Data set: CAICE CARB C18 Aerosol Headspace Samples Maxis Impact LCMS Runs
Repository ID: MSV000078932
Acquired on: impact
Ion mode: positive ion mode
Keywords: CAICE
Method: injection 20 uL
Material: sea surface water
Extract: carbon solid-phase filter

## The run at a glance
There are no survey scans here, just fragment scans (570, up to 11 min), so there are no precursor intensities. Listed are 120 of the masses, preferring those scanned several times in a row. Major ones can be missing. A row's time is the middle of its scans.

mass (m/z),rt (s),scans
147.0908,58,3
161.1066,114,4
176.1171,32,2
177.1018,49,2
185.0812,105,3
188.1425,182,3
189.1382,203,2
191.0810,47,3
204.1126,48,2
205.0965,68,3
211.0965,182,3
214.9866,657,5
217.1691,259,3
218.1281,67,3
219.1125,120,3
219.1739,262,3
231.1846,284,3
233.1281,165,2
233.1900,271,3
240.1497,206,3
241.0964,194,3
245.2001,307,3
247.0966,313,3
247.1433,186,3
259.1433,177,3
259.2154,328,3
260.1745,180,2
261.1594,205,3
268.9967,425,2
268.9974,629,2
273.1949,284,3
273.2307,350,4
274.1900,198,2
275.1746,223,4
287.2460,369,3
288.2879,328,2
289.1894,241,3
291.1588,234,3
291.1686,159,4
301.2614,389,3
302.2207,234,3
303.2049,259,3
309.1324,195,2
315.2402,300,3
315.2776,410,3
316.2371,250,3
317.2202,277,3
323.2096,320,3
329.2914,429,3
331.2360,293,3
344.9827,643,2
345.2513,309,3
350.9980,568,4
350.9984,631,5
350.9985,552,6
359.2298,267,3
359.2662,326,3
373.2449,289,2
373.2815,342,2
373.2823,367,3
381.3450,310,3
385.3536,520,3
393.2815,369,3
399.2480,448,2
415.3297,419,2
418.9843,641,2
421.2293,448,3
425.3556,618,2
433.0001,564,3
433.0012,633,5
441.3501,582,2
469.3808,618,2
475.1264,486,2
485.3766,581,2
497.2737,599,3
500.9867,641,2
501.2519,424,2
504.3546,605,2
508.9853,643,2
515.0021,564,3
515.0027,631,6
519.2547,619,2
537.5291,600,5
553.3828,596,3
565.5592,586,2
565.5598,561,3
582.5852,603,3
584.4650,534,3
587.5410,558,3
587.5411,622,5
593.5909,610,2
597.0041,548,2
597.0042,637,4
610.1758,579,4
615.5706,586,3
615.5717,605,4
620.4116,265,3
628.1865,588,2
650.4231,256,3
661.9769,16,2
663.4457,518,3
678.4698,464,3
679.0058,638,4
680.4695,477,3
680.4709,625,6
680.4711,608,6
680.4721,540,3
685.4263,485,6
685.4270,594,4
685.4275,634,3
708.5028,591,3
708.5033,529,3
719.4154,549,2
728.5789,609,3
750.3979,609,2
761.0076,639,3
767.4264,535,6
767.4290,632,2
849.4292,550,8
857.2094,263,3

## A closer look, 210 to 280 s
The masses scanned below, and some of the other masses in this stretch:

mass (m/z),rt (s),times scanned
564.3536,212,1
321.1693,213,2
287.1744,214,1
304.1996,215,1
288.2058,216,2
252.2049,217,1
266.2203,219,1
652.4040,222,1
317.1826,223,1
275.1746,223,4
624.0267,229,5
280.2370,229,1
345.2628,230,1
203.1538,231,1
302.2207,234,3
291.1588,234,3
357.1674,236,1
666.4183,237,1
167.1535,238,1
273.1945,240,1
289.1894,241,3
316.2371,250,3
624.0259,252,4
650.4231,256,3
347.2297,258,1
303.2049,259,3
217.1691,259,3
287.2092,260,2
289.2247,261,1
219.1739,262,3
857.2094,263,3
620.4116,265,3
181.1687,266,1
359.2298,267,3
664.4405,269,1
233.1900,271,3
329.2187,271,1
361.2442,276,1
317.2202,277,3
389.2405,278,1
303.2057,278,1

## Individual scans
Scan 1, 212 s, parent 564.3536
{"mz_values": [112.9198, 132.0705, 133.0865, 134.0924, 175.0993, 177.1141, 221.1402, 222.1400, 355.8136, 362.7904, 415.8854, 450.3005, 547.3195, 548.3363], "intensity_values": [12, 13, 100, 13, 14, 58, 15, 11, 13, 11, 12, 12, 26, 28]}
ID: Ion formula probably C24H54NO13+. Class: Organooxygen compounds.
Peaks: 133.0865 = C6H13O3+ | 221.1402 = C10H21O5+

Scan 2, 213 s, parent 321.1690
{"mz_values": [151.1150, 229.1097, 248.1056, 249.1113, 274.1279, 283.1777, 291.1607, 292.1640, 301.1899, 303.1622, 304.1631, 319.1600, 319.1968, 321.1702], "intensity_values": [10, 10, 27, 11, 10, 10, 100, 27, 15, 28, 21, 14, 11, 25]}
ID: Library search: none. Candidate ion formulas, none certain: C18H25O5+, score 0.89. Top candidate: [M+H]+ of C18H24O5. Assuming C18H25O5+: assigned ions: 303.1622 C18H23O4+, 291.1607 C17H23O4+, 229.1097 C11H17O5+. Mass differences fit H2O to 303.1622, CH2O to 291.1607.

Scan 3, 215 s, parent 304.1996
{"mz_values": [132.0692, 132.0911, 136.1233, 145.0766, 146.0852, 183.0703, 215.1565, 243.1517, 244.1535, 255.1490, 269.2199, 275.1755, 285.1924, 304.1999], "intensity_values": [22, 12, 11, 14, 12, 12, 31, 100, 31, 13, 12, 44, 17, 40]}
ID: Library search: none. No formula scored well.

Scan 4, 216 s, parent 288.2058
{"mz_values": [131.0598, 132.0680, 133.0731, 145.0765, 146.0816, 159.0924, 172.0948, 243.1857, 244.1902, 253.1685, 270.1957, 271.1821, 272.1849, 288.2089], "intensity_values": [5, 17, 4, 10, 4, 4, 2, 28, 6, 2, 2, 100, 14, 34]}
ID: C17H26N3O+; most likely C17H25N3O as [M+H]+. No structure assigned.
Possible structures for C17H25N3O [M+H]+ (probability): NC(=O)CCCCCCCCCc1nc2ccccc2[nH]1 (in silico): 0.14 | something else: 0.86
Peaks: 131.0598 = C8H7N2+ | 145.0765 = C9H9N2+ | 243.1857 = C16H23N2+ (CH3NO lost) | 271.1821 = C17H23N2O+ (NH3 lost) | 288.2089 = C17H26N3O+ precursor

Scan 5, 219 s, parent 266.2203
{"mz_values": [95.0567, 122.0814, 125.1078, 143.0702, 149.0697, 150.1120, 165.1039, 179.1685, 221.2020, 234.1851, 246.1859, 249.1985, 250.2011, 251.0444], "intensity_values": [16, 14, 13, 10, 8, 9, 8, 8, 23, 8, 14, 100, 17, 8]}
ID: The ion is C15H28N3O+. A better scan would help confirm this.
Peaks: 125.1078 = C7H13N2+ | 165.1039 = C9H13N2O+ | 221.2020 = C14H25N2+ (CH3NO lost) | 249.1985 = C15H25N2O+ (NH3 lost)

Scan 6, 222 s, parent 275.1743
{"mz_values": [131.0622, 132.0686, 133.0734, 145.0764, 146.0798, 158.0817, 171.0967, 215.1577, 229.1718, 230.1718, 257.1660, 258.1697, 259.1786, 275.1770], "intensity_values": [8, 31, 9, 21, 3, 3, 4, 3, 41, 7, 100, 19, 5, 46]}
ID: [M+H]+ of C16H22N2O2, probably 9-(1H-benzimidazol-2-yl)nonanoic acid, O=C(O)CCCCCCCCc1nc2ccccc2[nH]1.
Possible structures for C16H22N2O2 [M+H]+ (probability): 9-(1H-benzimidazol-2-yl)nonanoic acid, O=C(O)CCCCCCCCc1nc2ccccc2[nH]1: 0.70 | something else: 0.30
Peaks: 131.0622 = C8H7N2+ | 145.0764 = C9H9N2+ | 229.1718 = C15H21N2+ (CH2O2 lost) | 257.1660 = C16H21N2O+ (H2O lost) | 275.1770 = C16H23N2O2+ precursor

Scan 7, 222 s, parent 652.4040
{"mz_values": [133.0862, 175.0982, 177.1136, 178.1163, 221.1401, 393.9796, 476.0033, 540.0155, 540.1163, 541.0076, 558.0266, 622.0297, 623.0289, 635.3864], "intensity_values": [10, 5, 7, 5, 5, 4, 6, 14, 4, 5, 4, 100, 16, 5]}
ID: Ion formula probably C28H62NO15+. A better scan would help confirm this. Much of the strong signal is not assigned to this ion.

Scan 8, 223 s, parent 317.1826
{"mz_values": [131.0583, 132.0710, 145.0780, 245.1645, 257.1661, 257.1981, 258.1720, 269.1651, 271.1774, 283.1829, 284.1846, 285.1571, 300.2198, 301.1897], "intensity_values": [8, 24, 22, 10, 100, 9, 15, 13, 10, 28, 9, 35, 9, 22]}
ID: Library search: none. Candidate ion formulas, none certain: C18H25N2O3+, score 0.56. Top candidate: [M+H]+ of C18H24N2O3. Assuming C18H25N2O3+: fragments: 285.1571 C17H21N2O2+, 271.1774 C17H23N2O+, 269.1651 C17H21N2O+, 257.1661 C16H21N2O+, 245.1645 C15H21N2O+. Mass differences fit CH4O to 285.1571, CH2O2 to 271.1774.

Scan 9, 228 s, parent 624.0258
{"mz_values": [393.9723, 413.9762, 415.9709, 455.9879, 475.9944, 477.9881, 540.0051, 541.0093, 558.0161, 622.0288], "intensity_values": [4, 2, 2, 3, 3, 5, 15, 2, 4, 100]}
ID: Likely inorganic or metal-containing ion. A better scan would help confirm this.

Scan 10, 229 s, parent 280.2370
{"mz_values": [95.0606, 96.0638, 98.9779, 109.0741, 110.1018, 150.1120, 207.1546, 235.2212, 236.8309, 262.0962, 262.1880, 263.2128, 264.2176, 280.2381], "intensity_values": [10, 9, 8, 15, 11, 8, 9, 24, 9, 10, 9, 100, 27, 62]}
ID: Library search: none. Candidate ion formulas, none certain: C16H30N3O+, score 0.61. Top candidate: [M+H]+ of C16H29N3O. Assuming C16H30N3O+: fragments: 263.2128 C16H27N2O+, 95.0606 C5H7N2+. Mass differences fit NH3 to 263.2128.

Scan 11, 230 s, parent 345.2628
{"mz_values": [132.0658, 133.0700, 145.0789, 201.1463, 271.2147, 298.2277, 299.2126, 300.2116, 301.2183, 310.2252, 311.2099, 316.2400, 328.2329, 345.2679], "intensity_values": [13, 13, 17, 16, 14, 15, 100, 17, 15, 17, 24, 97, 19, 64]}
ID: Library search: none. Candidate ion formulas, none certain: C20H33N4O+, score 0.65. Top candidate: [M+H]+ of C20H32N4O. Assuming C20H33N4O+: assigned ions: 316.2400 C19H30N3O+, 310.2252 C20H28N3+, 299.2126 C19H27N2O+, 298.2277 C19H28N3+, 271.2147 C18H27N2+. Mass differences fit H2O + NH3 to 310.2252.

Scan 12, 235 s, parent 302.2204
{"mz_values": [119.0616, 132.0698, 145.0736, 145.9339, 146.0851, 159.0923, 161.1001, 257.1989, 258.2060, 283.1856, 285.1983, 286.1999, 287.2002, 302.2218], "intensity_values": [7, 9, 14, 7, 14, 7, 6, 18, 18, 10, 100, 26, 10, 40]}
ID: C18H28N3O+; most likely C18H27N3O as [M+H]+. No structure assigned.
Possible structures for C18H27N3O [M+H]+ (probability): NC(=O)CCCCCCCCCCc1nc2ccccc2[nH]1 (in silico): 0.21 | something else: 0.79
Peaks: 119.0616 = C7H7N2+ | 159.0923 = C10H11N2+ | 257.1989 = C17H25N2+ (CH3NO lost) | 285.1983 = C18H25N2O+ (NH3 lost) | 302.2218 = C18H28N3O+ precursor

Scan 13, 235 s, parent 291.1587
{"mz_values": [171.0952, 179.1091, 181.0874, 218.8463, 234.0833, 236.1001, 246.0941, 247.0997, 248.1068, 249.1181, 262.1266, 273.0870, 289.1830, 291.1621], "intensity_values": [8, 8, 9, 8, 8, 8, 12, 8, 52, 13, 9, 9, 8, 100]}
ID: The ion is C18H19N4+. A better scan would help confirm this.

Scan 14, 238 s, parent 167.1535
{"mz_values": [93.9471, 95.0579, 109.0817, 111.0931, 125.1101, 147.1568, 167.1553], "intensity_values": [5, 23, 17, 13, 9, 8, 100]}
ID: Ion formula probably C10H19N2+.

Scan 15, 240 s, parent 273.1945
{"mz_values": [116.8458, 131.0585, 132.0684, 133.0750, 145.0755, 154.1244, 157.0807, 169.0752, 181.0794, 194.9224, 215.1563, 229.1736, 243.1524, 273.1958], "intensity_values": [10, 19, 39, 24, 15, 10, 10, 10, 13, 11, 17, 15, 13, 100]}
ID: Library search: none. Candidate ion formulas, none certain: C17H25N2O+, score 0.75. Top candidate: [M+H]+ of C17H24N2O. Assuming C17H25N2O+: peaks explained: 215.1563 C14H19N2+, 154.1244 C9H16NO+, 145.0755 C9H9N2+, 133.0750 C8H9N2+, 131.0585 C8H7N2+.

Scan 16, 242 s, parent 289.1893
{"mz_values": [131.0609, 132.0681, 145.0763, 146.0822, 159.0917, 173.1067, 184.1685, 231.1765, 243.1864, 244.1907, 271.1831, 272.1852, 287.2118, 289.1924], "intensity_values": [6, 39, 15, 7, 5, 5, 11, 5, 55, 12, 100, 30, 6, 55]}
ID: C17H25N2O2+; most likely C17H24N2O2 as [M+H]+. No structure assigned.
Possible structures for C17H24N2O2 [M+H]+ (probability): O=C(O)CCCCCCCCCc1nc2ccccc2[nH]1 (in silico): 0.19 | something else: 0.81
Peaks: 131.0609 = C8H7N2+ | 145.0763 = C9H9N2+ | 159.0917 = C10H11N2+ | 173.1067 = C11H13N2+ | 184.1685 = C11H22NO+ | 231.1765 = C16H23O+ (CH2N2O lost) | 243.1864 = C16H23N2+ (CH2O2 lost) | 271.1831 = C17H23N2O+ (H2O lost) | 289.1924 = C17H25N2O2+ precursor

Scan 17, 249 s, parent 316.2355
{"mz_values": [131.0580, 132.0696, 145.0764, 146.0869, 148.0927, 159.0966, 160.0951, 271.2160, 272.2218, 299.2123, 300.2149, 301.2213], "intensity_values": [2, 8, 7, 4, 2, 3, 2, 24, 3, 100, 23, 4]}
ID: C19H30N3O+; most likely C19H29N3O as [M+H]+. No structure assigned.
Possible structures for C19H29N3O [M+H]+ (probability): NC(=O)CCCCCCCCCCCc1nc2ccccc2[nH]1 (in silico): 0.21 | something else: 0.79
Peaks: 145.0764 = C9H9N2+ | 271.2160 = C18H27N2+ (CH3NO lost) | 299.2123 = C19H27N2O+ (NH3 lost)

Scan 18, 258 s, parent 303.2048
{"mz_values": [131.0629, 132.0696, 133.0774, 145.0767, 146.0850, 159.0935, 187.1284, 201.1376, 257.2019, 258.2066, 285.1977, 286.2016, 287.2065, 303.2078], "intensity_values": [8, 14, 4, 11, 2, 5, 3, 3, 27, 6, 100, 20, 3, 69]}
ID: C18H27N2O2+; most likely C18H26N2O2 as [M+H]+. No structure assigned.
Possible structures for C18H26N2O2 [M+H]+ (probability): O=C(O)CCCCCCCCCCc1nc2ccccc2[nH]1 (in silico): 0.22 | something else: 0.78
Peaks: 145.0767 = C9H9N2+ | 159.0935 = C10H11N2+ | 257.2019 = C17H25N2+ (CH2O2 lost) | 285.1977 = C18H25N2O+ (H2O lost) | 303.2078 = C18H27N2O2+ precursor

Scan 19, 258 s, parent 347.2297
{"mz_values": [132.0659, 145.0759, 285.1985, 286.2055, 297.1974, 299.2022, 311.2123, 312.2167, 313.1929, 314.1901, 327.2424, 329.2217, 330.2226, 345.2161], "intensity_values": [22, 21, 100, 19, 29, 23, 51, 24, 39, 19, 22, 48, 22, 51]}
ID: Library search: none. Candidate ion formulas, none certain: C20H31N2O3+, score 0.83. Top candidate: [M+H]+ of C20H30N2O3. Assuming C20H31N2O3+: fragment formulas: 329.2217 C20H29N2O2+, 313.1929 C19H25N2O2+, 311.2123 C20H27N2O+, 297.1974 C19H25N2O+, 285.1985 C18H25N2O+, 145.0759 C9H9N2+, 132.0659 C5H10NO3+. Mass differences fit H2O to 329.2217, 2 H2O to 311.2123.

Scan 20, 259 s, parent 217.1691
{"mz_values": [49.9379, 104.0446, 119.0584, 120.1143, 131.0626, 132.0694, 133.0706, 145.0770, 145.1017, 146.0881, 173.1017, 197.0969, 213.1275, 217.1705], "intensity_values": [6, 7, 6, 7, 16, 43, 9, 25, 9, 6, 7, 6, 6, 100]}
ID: C14H21N2+; most likely C14H20N2 as [M+H]+. No structure assigned.

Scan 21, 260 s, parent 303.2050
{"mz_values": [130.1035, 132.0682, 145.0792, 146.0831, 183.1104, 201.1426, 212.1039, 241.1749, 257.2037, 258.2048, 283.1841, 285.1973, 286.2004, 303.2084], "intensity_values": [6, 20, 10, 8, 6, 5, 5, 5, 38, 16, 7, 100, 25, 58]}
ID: C18H27N2O2+; most likely C18H26N2O2 as [M+H]+. No structure assigned. A better scan would help confirm this.
Peaks: 257.2037 = C17H25N2+ (CH2O2 lost) | 285.1973 = C18H25N2O+ (H2O lost) | 303.2084 = C18H27N2O2+ precursor

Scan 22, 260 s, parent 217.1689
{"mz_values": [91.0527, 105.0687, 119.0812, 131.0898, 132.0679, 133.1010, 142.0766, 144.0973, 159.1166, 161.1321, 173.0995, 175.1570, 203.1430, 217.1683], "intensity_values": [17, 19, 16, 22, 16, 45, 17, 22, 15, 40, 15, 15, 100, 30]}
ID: The ion is C14H21N2+. A better scan would help confirm this. Much of the strong signal is not assigned to this ion.

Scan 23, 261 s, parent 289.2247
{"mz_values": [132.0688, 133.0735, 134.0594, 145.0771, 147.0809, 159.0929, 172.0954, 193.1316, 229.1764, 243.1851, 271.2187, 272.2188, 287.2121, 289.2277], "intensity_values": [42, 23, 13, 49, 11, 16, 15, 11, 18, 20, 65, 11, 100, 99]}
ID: Ion formula probably C18H29N2O+.
Possible structures for C18H28N2O [M+H]+ (probability): 11-(1H-benzimidazol-2-yl)undecan-1-ol, OCCCCCCCCCCCc1nc2ccccc2[nH]1: 0.14 | something else: 0.86
Peaks: 134.0594 = C8H8NO+ | 145.0771 = C9H9N2+ | 159.0929 = C10H11N2+ | 193.1316 = C11H17N2O+ (C7H12 lost) | 243.1851 = C16H23N2+ (C2H6O lost) | 271.2187 = C18H27N2+ (H2O lost) | 289.2277 = C18H29N2O+ precursor

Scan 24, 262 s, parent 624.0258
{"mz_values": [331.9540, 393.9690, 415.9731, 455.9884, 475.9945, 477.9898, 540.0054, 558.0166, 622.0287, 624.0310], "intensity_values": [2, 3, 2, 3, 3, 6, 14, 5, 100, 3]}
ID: Likely inorganic or metal-containing ion. A better scan would help confirm this.

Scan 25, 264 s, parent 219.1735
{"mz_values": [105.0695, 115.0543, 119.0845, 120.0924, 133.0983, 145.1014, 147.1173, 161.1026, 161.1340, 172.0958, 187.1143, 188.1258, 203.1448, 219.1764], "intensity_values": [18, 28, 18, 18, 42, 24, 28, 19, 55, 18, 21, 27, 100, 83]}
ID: The ion is C15H23O+.
Peaks: 105.0695 = C8H9+ | 115.0543 = C9H7+ | 119.0845 = C9H11+ | 145.1014 = C11H13+ (C4H10O lost) | 147.1173 = C11H15+ (C4H8O lost) | 161.1340 = C12H17+ (C3H6O lost) | 203.1448 = C14H19O+ (CH4 lost) | 219.1764 = C15H23O+ precursor

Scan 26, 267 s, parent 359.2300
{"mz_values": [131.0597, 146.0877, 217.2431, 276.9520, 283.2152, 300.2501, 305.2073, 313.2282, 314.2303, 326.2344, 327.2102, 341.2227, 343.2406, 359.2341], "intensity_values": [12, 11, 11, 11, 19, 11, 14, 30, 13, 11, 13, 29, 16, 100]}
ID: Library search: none. Candidate ion formulas, none certain: C21H31N2O3+, score 0.86. Top candidate: [M+H]+ of C21H30N2O3. Assuming C21H31N2O3+: assigned product ions: 341.2227 C21H29N2O2+, 327.2102 C20H27N2O2+, 313.2282 C20H29N2O+, 283.2152 C19H27N2+, 131.0597 C8H7N2+. Mass differences fit H2O to 341.2227, CH2O2 to 313.2282.

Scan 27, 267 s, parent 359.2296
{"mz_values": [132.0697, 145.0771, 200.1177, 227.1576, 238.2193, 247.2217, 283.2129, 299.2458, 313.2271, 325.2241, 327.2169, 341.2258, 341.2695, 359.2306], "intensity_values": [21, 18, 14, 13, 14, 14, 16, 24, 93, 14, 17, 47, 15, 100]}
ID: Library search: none. Candidate ion formulas, none certain: C21H31N2O3+, score 0.57. Top candidate: [M+H]+ of C21H30N2O3. Assuming C21H31N2O3+: fragment formulas: 341.2258 C21H29N2O2+, 313.2271 C20H29N2O+, 238.2193 C15H28NO+, 145.0771 C9H9N2+. Mass differences fit CH2O2 to 313.2271.

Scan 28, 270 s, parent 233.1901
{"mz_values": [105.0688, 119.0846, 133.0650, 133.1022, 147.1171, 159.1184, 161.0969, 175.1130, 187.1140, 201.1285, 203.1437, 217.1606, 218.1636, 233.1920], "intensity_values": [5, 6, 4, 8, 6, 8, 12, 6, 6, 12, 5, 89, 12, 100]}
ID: C16H25O+; most likely C16H24O as [M+H]+. No structure assigned.
Possible structures for C16H24O [M+H]+ (probability): 1-(3,5-ditert-butylphenyl)ethanone, CC(=O)c1cc(C(C)(C)C)cc(C(C)(C)C)c1: 0.10 | something else: 0.90
Peaks: 105.0688 = C8H9+ | 119.0846 = C9H11+ | 133.0650 = C9H9O+ | 133.1022 = C10H13+ | 147.1171 = C11H15+ (C5H10O lost) | 159.1184 = C12H15+ (C4H10O lost) | 161.0969 = C11H13O+ (C5H12 lost) | 175.1130 = C12H15O+ (C4H10 lost) | 203.1437 = C14H19O+ (C2H6 lost) | 217.1606 = C15H21O+ (CH4 lost) | 233.1920 = C16H25O+ precursor

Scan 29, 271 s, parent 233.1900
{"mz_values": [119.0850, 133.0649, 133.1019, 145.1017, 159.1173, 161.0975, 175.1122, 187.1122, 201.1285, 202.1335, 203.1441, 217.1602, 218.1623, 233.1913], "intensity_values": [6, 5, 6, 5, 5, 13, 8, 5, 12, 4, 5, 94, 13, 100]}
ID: C16H25O+; most likely C16H24O as [M+H]+. No structure assigned.
Possible structures for C16H24O [M+H]+ (probability): 1-(3,5-ditert-butylphenyl)ethanone, CC(=O)c1cc(C(C)(C)C)cc(C(C)(C)C)c1: 0.10 | something else: 0.90
Peaks: 119.0850 = C9H11+ | 133.0649 = C9H9O+ | 133.1019 = C10H13+ | 145.1017 = C11H13+ (C5H12O lost) | 159.1173 = C12H15+ (C4H10O lost) | 161.0975 = C11H13O+ (C5H12 lost) | 175.1122 = C12H15O+ (C4H10 lost) | 203.1441 = C14H19O+ (C2H6 lost) | 217.1602 = C15H21O+ (CH4 lost) | 233.1913 = C16H25O+ precursor

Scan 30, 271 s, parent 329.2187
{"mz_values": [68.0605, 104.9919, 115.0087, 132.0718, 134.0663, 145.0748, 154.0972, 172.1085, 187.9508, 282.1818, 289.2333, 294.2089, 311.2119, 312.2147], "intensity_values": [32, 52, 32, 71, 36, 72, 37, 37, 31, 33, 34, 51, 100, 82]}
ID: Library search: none. No formula scored well. Mass differences fit H2O to 311.2119.

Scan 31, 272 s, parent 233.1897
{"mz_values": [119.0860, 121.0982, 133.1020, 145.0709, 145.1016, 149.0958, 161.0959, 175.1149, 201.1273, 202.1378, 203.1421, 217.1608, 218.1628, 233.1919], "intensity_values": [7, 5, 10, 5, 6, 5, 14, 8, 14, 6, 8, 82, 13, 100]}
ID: C16H25O+; most likely C16H24O as [M+H]+. No structure assigned.
Possible structures for C16H24O [M+H]+ (probability): 1-(3,5-ditert-butylphenyl)ethanone, CC(=O)c1cc(C(C)(C)C)cc(C(C)(C)C)c1: 0.10 | something else: 0.90
Peaks: 119.0860 = C9H11+ | 133.1020 = C10H13+ | 145.1016 = C11H13+ (C5H12O lost) | 149.0958 = C10H13O+ (C6H12 lost) | 161.0959 = C11H13O+ (C5H12 lost) | 203.1421 = C14H19O+ (C2H6 lost) | 217.1608 = C15H21O+ (CH4 lost) | 233.1919 = C16H25O+ precursor

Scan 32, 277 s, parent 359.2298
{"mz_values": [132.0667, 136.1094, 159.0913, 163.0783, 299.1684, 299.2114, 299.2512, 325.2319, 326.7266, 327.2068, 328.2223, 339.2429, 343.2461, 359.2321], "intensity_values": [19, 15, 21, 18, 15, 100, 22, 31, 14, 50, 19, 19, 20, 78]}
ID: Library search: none. No formula scored well. Mass differences fit CH4O to 327.2068, C2H4O2 to 299.2114.

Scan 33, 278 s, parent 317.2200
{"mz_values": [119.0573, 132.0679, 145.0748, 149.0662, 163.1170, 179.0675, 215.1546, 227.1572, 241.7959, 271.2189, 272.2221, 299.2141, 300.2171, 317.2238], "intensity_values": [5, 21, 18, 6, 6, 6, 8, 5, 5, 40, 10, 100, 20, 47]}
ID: C19H29N2O2+; most likely C19H28N2O2 as [M+H]+. No structure assigned.
Possible structures for C19H28N2O2 [M+H]+ (probability): O=C(O)CCCCCCCCCCCc1nc2ccccc2[nH]1 (in silico): 0.22 | something else: 0.78
Peaks: 145.0748 = C9H9N2+ | 215.1546 = C14H19N2+ | 271.2189 = C18H27N2+ (CH2O2 lost) | 299.2141 = C19H27N2O+ (H2O lost) | 317.2238 = C19H29N2O2+ precursor

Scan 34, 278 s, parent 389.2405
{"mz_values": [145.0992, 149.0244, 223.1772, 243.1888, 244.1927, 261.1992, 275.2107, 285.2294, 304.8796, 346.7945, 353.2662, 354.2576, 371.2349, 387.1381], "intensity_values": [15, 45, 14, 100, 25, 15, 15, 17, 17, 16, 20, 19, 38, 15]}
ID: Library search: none. No formula scored well. Mass differences fit H2O to 371.2349, HCl to 353.2662.

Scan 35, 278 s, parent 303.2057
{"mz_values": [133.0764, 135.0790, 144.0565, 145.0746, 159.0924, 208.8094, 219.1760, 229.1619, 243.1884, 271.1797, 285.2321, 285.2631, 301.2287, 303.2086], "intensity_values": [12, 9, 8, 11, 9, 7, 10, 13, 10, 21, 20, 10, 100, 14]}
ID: Ion formula probably C18H27N2O2+. A better scan would help confirm this. Much of the strong signal is not assigned to this ion.

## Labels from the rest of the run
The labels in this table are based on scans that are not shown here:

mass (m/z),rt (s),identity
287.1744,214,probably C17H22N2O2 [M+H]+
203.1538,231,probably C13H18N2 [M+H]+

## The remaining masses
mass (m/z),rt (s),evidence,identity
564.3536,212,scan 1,tentatively C24H54NO13+
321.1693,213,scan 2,not assigned
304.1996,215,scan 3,not assigned
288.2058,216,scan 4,probably C17H25N3O [M+H]+
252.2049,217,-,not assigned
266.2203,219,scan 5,probably C15H28N3O+
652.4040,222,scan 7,tentatively C28H62NO15+ (the spectrum may be mixed)
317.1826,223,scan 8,not assigned
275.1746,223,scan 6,"likely 9-(1H-benzimidazol-2-yl)nonanoic acid, C16H22N2O2 [M+H]+"
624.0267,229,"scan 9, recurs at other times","probably an inorganic or metal-containing ion (perhaps background, or a peak's tail)"
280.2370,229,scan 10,not assigned
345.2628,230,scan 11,not assigned
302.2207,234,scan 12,probably C18H27N3O [M+H]+
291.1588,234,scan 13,probably C18H19N4+
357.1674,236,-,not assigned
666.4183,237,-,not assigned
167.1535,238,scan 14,tentatively C10H19N2+
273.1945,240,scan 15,not assigned
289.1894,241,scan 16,probably C17H24N2O2 [M+H]+
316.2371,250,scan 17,probably C19H29N3O [M+H]+
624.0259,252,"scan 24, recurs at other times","probably an inorganic or metal-containing ion (perhaps background, or a peak's tail)"
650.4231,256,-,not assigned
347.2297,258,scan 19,not assigned
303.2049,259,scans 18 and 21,probably C18H26N2O2 [M+H]+
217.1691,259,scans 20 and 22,probably C14H20N2 [M+H]+
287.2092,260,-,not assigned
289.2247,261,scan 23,tentatively C18H29N2O+
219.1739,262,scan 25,C15H23O+
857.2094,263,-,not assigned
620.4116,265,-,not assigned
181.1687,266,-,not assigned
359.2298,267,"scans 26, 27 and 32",not assigned
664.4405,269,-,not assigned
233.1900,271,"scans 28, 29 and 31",probably C16H24O [M+H]+
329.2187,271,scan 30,not assigned
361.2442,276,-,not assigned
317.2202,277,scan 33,probably C19H28N2O2 [M+H]+
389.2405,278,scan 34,not assigned
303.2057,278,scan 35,tentatively C18H27N2O2+ (the spectrum may be mixed)